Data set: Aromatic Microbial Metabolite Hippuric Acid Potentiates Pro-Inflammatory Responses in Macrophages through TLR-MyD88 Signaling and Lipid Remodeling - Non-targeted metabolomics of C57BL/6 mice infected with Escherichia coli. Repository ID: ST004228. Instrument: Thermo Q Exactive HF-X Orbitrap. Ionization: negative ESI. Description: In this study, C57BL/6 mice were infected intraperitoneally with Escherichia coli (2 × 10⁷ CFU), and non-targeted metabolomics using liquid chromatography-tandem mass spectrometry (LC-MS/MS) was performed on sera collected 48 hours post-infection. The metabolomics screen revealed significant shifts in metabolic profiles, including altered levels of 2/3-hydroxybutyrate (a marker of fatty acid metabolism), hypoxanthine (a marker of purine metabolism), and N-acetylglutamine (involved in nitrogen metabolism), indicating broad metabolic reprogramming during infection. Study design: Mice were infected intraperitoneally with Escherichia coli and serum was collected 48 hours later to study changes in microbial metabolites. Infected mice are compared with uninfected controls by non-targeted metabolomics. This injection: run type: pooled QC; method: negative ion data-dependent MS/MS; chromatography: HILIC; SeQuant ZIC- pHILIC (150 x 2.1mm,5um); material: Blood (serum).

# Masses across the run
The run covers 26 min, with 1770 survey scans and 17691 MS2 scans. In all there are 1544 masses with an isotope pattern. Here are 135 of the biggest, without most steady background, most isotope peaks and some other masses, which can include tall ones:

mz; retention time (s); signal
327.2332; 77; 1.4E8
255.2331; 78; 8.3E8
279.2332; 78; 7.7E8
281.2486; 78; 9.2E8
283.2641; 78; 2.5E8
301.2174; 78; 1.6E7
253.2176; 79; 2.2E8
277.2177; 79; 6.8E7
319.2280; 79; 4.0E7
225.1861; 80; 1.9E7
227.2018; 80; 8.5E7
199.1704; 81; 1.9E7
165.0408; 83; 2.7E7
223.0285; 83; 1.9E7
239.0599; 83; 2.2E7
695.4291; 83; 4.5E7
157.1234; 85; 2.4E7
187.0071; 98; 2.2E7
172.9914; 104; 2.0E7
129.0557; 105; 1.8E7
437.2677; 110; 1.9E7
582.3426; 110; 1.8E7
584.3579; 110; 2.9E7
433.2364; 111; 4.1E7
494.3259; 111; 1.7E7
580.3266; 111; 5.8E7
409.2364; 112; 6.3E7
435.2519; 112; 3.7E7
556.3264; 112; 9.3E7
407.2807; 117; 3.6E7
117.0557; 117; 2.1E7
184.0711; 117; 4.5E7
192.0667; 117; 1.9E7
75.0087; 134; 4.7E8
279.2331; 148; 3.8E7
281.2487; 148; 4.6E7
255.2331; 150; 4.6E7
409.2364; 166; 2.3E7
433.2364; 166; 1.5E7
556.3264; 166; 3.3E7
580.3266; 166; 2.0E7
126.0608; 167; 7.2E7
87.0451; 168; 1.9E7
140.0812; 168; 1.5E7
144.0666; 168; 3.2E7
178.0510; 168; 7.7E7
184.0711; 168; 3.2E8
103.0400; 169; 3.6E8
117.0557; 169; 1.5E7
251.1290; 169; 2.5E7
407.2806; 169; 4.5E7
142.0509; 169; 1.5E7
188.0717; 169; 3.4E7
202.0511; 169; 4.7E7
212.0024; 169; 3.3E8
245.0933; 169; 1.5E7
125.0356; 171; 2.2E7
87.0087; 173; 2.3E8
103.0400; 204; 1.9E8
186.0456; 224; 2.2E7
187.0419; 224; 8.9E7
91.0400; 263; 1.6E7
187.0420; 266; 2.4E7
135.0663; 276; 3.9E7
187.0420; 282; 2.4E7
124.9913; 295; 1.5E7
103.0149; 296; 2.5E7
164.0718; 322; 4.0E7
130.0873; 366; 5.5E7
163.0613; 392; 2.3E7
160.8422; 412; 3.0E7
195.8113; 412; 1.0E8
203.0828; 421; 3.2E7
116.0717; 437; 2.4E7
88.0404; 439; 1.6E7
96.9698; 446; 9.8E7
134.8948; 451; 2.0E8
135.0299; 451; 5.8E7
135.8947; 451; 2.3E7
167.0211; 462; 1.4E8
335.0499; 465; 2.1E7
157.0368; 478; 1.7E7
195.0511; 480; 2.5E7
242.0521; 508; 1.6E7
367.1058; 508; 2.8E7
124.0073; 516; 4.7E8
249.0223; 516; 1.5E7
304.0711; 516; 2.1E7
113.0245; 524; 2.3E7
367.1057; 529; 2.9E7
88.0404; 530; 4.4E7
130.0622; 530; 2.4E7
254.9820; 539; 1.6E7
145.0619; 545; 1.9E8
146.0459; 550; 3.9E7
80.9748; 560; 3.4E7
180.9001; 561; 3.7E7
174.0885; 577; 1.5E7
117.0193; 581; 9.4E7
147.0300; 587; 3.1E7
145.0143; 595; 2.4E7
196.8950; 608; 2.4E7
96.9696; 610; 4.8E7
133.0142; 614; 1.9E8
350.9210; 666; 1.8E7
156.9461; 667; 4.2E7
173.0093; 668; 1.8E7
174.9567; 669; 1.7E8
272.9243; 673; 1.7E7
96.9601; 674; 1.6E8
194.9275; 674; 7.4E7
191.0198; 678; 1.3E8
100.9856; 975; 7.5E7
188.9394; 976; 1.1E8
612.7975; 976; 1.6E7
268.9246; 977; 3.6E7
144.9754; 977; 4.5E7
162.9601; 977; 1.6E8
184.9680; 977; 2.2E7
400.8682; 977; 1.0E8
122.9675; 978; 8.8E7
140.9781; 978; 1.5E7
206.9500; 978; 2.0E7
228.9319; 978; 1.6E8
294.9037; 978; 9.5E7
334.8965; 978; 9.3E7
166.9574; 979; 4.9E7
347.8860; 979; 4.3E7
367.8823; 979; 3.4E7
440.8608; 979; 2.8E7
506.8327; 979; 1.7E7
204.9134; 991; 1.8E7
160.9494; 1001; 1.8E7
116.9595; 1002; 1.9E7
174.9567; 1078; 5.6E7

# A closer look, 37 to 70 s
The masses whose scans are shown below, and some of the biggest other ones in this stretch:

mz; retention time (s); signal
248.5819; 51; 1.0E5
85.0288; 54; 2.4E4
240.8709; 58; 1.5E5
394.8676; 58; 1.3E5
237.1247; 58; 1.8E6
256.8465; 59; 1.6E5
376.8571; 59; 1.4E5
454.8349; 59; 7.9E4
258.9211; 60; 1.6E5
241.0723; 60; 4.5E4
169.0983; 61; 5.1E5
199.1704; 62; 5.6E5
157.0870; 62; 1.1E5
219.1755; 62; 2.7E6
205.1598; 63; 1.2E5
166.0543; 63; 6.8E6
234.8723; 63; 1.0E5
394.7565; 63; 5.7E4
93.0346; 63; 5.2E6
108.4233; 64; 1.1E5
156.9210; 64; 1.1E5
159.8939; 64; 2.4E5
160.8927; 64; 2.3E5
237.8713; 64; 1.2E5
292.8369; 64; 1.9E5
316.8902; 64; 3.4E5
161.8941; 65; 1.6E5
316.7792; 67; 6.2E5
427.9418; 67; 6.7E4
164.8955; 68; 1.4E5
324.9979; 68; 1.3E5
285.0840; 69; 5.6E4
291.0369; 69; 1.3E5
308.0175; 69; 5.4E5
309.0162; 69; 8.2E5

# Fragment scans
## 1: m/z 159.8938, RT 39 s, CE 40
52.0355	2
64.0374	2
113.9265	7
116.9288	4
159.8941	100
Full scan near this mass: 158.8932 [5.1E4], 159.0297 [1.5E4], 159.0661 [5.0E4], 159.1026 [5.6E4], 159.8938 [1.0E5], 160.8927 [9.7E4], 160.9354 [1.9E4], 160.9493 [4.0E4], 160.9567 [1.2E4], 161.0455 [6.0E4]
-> Reads as inorganic or metal-containing ion. Confidence 0.65.

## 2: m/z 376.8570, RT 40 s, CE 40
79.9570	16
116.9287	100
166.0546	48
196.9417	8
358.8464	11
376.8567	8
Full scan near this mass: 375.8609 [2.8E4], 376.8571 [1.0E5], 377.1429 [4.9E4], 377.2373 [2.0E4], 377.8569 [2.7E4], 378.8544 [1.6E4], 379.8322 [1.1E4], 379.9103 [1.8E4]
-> Reads as inorganic or metal-containing ion. Confidence 0.80.

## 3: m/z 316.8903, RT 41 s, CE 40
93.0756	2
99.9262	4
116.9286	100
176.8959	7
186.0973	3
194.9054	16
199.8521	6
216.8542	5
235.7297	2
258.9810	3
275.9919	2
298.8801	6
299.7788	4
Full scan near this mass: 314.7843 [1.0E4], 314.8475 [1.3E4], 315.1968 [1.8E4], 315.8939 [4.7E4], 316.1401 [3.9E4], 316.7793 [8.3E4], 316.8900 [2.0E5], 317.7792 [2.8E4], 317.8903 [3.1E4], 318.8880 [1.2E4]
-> Reads as inorganic or metal-containing ion. Confidence 0.80.

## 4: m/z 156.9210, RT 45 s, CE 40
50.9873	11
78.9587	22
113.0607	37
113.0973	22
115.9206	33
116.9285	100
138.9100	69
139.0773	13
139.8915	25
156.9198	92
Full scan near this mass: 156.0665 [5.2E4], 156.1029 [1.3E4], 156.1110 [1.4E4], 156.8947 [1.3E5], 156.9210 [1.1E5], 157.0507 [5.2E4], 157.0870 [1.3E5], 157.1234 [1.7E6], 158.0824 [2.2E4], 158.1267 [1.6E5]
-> Reads as inorganic or metal-containing ion. Confidence 0.80. The spectrum may be mixed.

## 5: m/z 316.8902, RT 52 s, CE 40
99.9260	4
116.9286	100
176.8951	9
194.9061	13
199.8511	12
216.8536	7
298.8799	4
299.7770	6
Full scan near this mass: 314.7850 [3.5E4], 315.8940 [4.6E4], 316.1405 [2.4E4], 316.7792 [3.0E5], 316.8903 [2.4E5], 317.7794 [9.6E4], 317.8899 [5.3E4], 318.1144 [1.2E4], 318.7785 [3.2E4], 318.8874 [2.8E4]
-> Reads as inorganic or metal-containing ion. Confidence 0.80. The spectrum may be mixed.

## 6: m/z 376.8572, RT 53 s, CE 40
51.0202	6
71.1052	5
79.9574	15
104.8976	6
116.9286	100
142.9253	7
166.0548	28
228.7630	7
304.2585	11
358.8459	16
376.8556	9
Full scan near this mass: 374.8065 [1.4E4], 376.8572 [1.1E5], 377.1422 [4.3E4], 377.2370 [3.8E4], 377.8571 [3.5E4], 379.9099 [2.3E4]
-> Reads as inorganic or metal-containing ion. Confidence 0.80.

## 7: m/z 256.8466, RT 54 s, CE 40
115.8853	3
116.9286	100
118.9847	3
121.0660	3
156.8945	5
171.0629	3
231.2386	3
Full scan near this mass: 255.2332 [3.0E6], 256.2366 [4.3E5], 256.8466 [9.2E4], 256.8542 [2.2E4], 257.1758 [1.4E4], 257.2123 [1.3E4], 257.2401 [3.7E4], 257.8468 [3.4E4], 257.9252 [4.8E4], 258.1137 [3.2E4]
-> Reads as inorganic or metal-containing ion. Confidence 0.65.

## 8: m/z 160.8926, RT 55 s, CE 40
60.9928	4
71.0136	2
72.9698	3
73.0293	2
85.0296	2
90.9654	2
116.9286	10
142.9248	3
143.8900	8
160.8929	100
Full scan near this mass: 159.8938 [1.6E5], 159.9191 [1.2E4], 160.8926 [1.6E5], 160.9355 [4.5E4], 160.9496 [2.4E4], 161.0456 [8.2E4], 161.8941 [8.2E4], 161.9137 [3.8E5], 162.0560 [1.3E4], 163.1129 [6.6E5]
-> Not annotated.

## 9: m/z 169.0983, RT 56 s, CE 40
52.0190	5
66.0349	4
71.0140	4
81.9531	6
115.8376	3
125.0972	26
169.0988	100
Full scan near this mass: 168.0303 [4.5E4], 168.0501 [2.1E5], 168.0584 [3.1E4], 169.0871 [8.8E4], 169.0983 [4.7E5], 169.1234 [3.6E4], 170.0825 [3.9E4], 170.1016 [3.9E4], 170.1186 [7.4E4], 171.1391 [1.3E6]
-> Composition C8H13N2O2-; not identified further.

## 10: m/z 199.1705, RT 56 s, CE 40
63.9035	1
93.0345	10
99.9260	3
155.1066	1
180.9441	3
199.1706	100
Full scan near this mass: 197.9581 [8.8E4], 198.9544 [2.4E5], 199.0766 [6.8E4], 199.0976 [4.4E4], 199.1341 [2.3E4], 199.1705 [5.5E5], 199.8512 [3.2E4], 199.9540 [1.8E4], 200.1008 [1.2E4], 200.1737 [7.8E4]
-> Ion formula probably C12H23O2-.

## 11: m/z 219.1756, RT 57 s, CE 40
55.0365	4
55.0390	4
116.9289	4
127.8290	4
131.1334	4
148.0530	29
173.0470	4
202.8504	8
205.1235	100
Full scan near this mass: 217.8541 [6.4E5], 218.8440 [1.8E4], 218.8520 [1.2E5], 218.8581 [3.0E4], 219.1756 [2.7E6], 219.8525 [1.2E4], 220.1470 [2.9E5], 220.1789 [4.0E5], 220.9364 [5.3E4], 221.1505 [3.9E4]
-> Ion formula probably C15H23O-. Some main peaks are unassigned, so the spectrum may be mixed.

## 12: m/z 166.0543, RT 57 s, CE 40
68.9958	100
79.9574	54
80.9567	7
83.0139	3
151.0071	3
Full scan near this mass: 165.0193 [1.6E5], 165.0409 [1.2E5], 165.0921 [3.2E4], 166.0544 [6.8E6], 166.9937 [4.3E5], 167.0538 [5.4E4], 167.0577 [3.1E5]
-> Ion formula probably C5H12NO3S-. A better scan would help confirm this. Some main peaks are unassigned, so the spectrum may be mixed.

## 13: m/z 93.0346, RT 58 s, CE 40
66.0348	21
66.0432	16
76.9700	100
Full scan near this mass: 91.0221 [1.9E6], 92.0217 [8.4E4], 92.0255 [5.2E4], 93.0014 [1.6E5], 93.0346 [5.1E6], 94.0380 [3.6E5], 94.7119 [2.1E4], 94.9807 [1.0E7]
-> Ion formula probably C6H5O-. Some main peaks are unassigned, so the spectrum may be mixed.

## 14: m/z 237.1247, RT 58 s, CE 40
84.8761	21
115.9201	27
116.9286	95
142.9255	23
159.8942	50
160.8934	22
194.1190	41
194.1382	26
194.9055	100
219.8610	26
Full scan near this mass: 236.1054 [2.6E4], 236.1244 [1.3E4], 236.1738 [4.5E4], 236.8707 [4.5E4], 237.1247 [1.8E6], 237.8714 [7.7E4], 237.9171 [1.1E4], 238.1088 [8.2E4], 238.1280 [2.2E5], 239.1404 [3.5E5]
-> Likely formula C12H18N2O3 ([M-H]-, ion C12H17N2O3-). Some main peaks are unassigned, so the spectrum may be mixed.

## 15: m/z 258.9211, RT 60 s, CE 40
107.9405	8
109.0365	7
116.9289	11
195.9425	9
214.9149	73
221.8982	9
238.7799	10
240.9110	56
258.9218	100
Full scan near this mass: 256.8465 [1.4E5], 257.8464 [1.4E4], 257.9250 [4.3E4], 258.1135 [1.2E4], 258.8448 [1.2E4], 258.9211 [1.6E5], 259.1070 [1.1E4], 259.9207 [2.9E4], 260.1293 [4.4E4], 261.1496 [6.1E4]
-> Reads as inorganic or metal-containing ion. A better scan would help confirm this. Confidence 0.78.

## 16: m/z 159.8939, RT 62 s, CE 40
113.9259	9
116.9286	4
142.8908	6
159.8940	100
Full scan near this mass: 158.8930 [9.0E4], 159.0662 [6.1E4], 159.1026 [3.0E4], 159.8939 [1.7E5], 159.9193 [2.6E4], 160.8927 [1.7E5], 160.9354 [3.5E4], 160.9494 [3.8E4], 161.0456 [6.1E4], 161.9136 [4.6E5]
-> Reads as inorganic or metal-containing ion. Confidence 0.80.

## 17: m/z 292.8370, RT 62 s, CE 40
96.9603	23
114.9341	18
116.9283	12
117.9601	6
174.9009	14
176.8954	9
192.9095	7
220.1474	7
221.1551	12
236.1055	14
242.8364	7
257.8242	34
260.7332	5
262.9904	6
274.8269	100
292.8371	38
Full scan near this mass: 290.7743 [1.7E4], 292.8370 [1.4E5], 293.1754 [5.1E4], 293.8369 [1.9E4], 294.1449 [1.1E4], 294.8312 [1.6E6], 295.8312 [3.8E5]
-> Reads as inorganic or metal-containing ion. Confidence 0.80.

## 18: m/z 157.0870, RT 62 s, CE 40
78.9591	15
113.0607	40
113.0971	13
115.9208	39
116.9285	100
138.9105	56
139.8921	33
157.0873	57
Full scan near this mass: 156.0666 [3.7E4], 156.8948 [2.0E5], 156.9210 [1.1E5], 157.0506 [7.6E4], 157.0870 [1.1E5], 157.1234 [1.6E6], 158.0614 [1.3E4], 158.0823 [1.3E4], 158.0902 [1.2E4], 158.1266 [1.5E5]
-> Likely formula C8H14O3 ([M-H]-, ion C8H13O3-). The spectrum may be mixed.

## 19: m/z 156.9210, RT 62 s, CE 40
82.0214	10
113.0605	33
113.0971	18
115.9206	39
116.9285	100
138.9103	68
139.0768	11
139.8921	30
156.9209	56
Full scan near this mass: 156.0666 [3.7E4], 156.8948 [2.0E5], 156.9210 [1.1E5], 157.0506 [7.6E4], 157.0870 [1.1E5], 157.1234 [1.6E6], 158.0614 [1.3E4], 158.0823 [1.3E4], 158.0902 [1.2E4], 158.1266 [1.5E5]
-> Reads as inorganic or metal-containing ion. Confidence 0.80. The spectrum may be mixed.

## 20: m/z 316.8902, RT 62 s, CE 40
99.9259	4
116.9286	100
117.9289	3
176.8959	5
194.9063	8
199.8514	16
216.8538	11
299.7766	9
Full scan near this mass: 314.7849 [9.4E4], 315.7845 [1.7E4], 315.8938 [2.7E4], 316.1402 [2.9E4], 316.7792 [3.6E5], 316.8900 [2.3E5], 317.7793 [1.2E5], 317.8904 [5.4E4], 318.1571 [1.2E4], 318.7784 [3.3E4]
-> Reads as inorganic or metal-containing ion. Confidence 0.80. The spectrum may be mixed.

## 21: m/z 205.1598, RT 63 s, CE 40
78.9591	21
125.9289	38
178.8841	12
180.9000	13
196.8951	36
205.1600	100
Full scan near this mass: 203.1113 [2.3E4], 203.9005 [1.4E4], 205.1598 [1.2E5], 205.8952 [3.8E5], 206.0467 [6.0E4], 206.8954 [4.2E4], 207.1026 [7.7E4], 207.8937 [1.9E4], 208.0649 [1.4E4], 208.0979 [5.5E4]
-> Ion formula probably C14H21O-. This spectrum alone may not be enough to confirm it. Some main peaks are unassigned, so the spectrum may be mixed.

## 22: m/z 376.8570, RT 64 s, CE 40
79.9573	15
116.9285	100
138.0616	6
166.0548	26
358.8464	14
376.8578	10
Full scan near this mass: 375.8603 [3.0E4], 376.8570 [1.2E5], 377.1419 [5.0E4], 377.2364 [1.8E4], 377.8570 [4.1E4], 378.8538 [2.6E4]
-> Reads as inorganic or metal-containing ion. Confidence 0.80.

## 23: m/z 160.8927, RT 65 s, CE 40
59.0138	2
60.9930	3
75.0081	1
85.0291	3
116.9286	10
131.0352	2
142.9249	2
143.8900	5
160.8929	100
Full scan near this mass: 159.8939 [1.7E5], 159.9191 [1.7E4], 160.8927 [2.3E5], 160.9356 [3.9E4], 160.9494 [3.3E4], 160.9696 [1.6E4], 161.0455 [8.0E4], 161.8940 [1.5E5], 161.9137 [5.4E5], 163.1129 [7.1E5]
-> No annotation.

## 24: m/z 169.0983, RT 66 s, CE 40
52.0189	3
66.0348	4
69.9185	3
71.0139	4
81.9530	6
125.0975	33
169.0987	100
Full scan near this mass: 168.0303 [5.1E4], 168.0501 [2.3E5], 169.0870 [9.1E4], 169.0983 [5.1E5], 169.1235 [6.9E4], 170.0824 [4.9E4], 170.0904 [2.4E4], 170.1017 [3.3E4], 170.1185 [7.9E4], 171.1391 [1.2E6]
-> Composition C8H13N2O2-; not identified further.

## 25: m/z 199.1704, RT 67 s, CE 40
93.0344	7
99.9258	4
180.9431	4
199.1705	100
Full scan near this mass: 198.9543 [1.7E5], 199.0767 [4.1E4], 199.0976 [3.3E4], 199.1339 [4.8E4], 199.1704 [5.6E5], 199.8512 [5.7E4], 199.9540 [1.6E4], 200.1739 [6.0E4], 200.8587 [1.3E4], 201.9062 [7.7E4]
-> Ion formula probably C12H23O2-.

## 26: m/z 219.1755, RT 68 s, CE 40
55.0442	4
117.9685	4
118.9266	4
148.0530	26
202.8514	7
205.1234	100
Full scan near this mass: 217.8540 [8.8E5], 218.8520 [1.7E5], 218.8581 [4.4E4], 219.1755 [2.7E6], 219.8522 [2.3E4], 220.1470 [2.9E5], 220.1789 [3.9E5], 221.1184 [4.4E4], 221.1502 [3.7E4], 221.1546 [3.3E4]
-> Ion formula probably C15H23O-. Some main peaks are unassigned, so the spectrum may be mixed.

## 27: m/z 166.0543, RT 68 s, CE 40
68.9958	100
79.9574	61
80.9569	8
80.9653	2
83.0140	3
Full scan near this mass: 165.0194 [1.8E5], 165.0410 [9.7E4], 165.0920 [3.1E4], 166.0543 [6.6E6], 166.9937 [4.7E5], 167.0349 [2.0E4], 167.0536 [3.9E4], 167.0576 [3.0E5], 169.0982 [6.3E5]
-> Ion formula probably C5H12NO3S-. A better scan would help confirm this. Some main peaks are unassigned, so the spectrum may be mixed.

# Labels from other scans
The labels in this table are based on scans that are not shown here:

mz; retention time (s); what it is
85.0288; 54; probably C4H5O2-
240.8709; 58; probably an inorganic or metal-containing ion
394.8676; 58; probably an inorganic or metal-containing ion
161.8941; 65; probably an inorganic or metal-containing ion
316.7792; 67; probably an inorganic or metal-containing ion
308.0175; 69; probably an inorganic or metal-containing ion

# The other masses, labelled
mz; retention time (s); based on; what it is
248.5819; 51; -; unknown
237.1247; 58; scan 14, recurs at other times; probably C12H18N2O3 [M-H]- (the spectrum may be mixed) (perhaps background, or a peak's tail)
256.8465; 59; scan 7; probably an inorganic or metal-containing ion
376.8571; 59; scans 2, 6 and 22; probably an inorganic or metal-containing ion
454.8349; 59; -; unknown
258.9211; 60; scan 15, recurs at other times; probably an inorganic or metal-containing ion (perhaps background, or a peak's tail)
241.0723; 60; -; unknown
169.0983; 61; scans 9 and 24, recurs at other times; probably C8H13N2O2- (perhaps background, or a peak's tail)
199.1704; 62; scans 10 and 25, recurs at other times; tentatively C12H23O2- (perhaps background, or a peak's tail)
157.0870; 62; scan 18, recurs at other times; probably C8H14O3 [M-H]- (the spectrum may be mixed) (perhaps background, or a peak's tail)
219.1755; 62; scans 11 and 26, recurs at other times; tentatively C15H23O- (the spectrum may be mixed) (perhaps background, or a peak's tail)
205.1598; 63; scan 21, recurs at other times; tentatively C14H21O- (the spectrum may be mixed) (perhaps background, or a peak's tail)
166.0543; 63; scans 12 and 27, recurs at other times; tentatively C5H12NO3S- (the spectrum may be mixed) (perhaps background, or a peak's tail)
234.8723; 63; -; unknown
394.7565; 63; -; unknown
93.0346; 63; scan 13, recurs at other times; tentatively C6H5O- (the spectrum may be mixed) (perhaps background, or a peak's tail)
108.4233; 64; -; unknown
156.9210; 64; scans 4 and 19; probably an inorganic or metal-containing ion
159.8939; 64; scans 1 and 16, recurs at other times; probably an inorganic or metal-containing ion (perhaps background, or a peak's tail)
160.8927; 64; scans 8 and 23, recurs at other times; unknown (perhaps background, or a peak's tail)
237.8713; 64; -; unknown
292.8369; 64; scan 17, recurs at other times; probably an inorganic or metal-containing ion (perhaps background, or a peak's tail)
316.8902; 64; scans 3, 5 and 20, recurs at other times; probably an inorganic or metal-containing ion (perhaps background, or a peak's tail)
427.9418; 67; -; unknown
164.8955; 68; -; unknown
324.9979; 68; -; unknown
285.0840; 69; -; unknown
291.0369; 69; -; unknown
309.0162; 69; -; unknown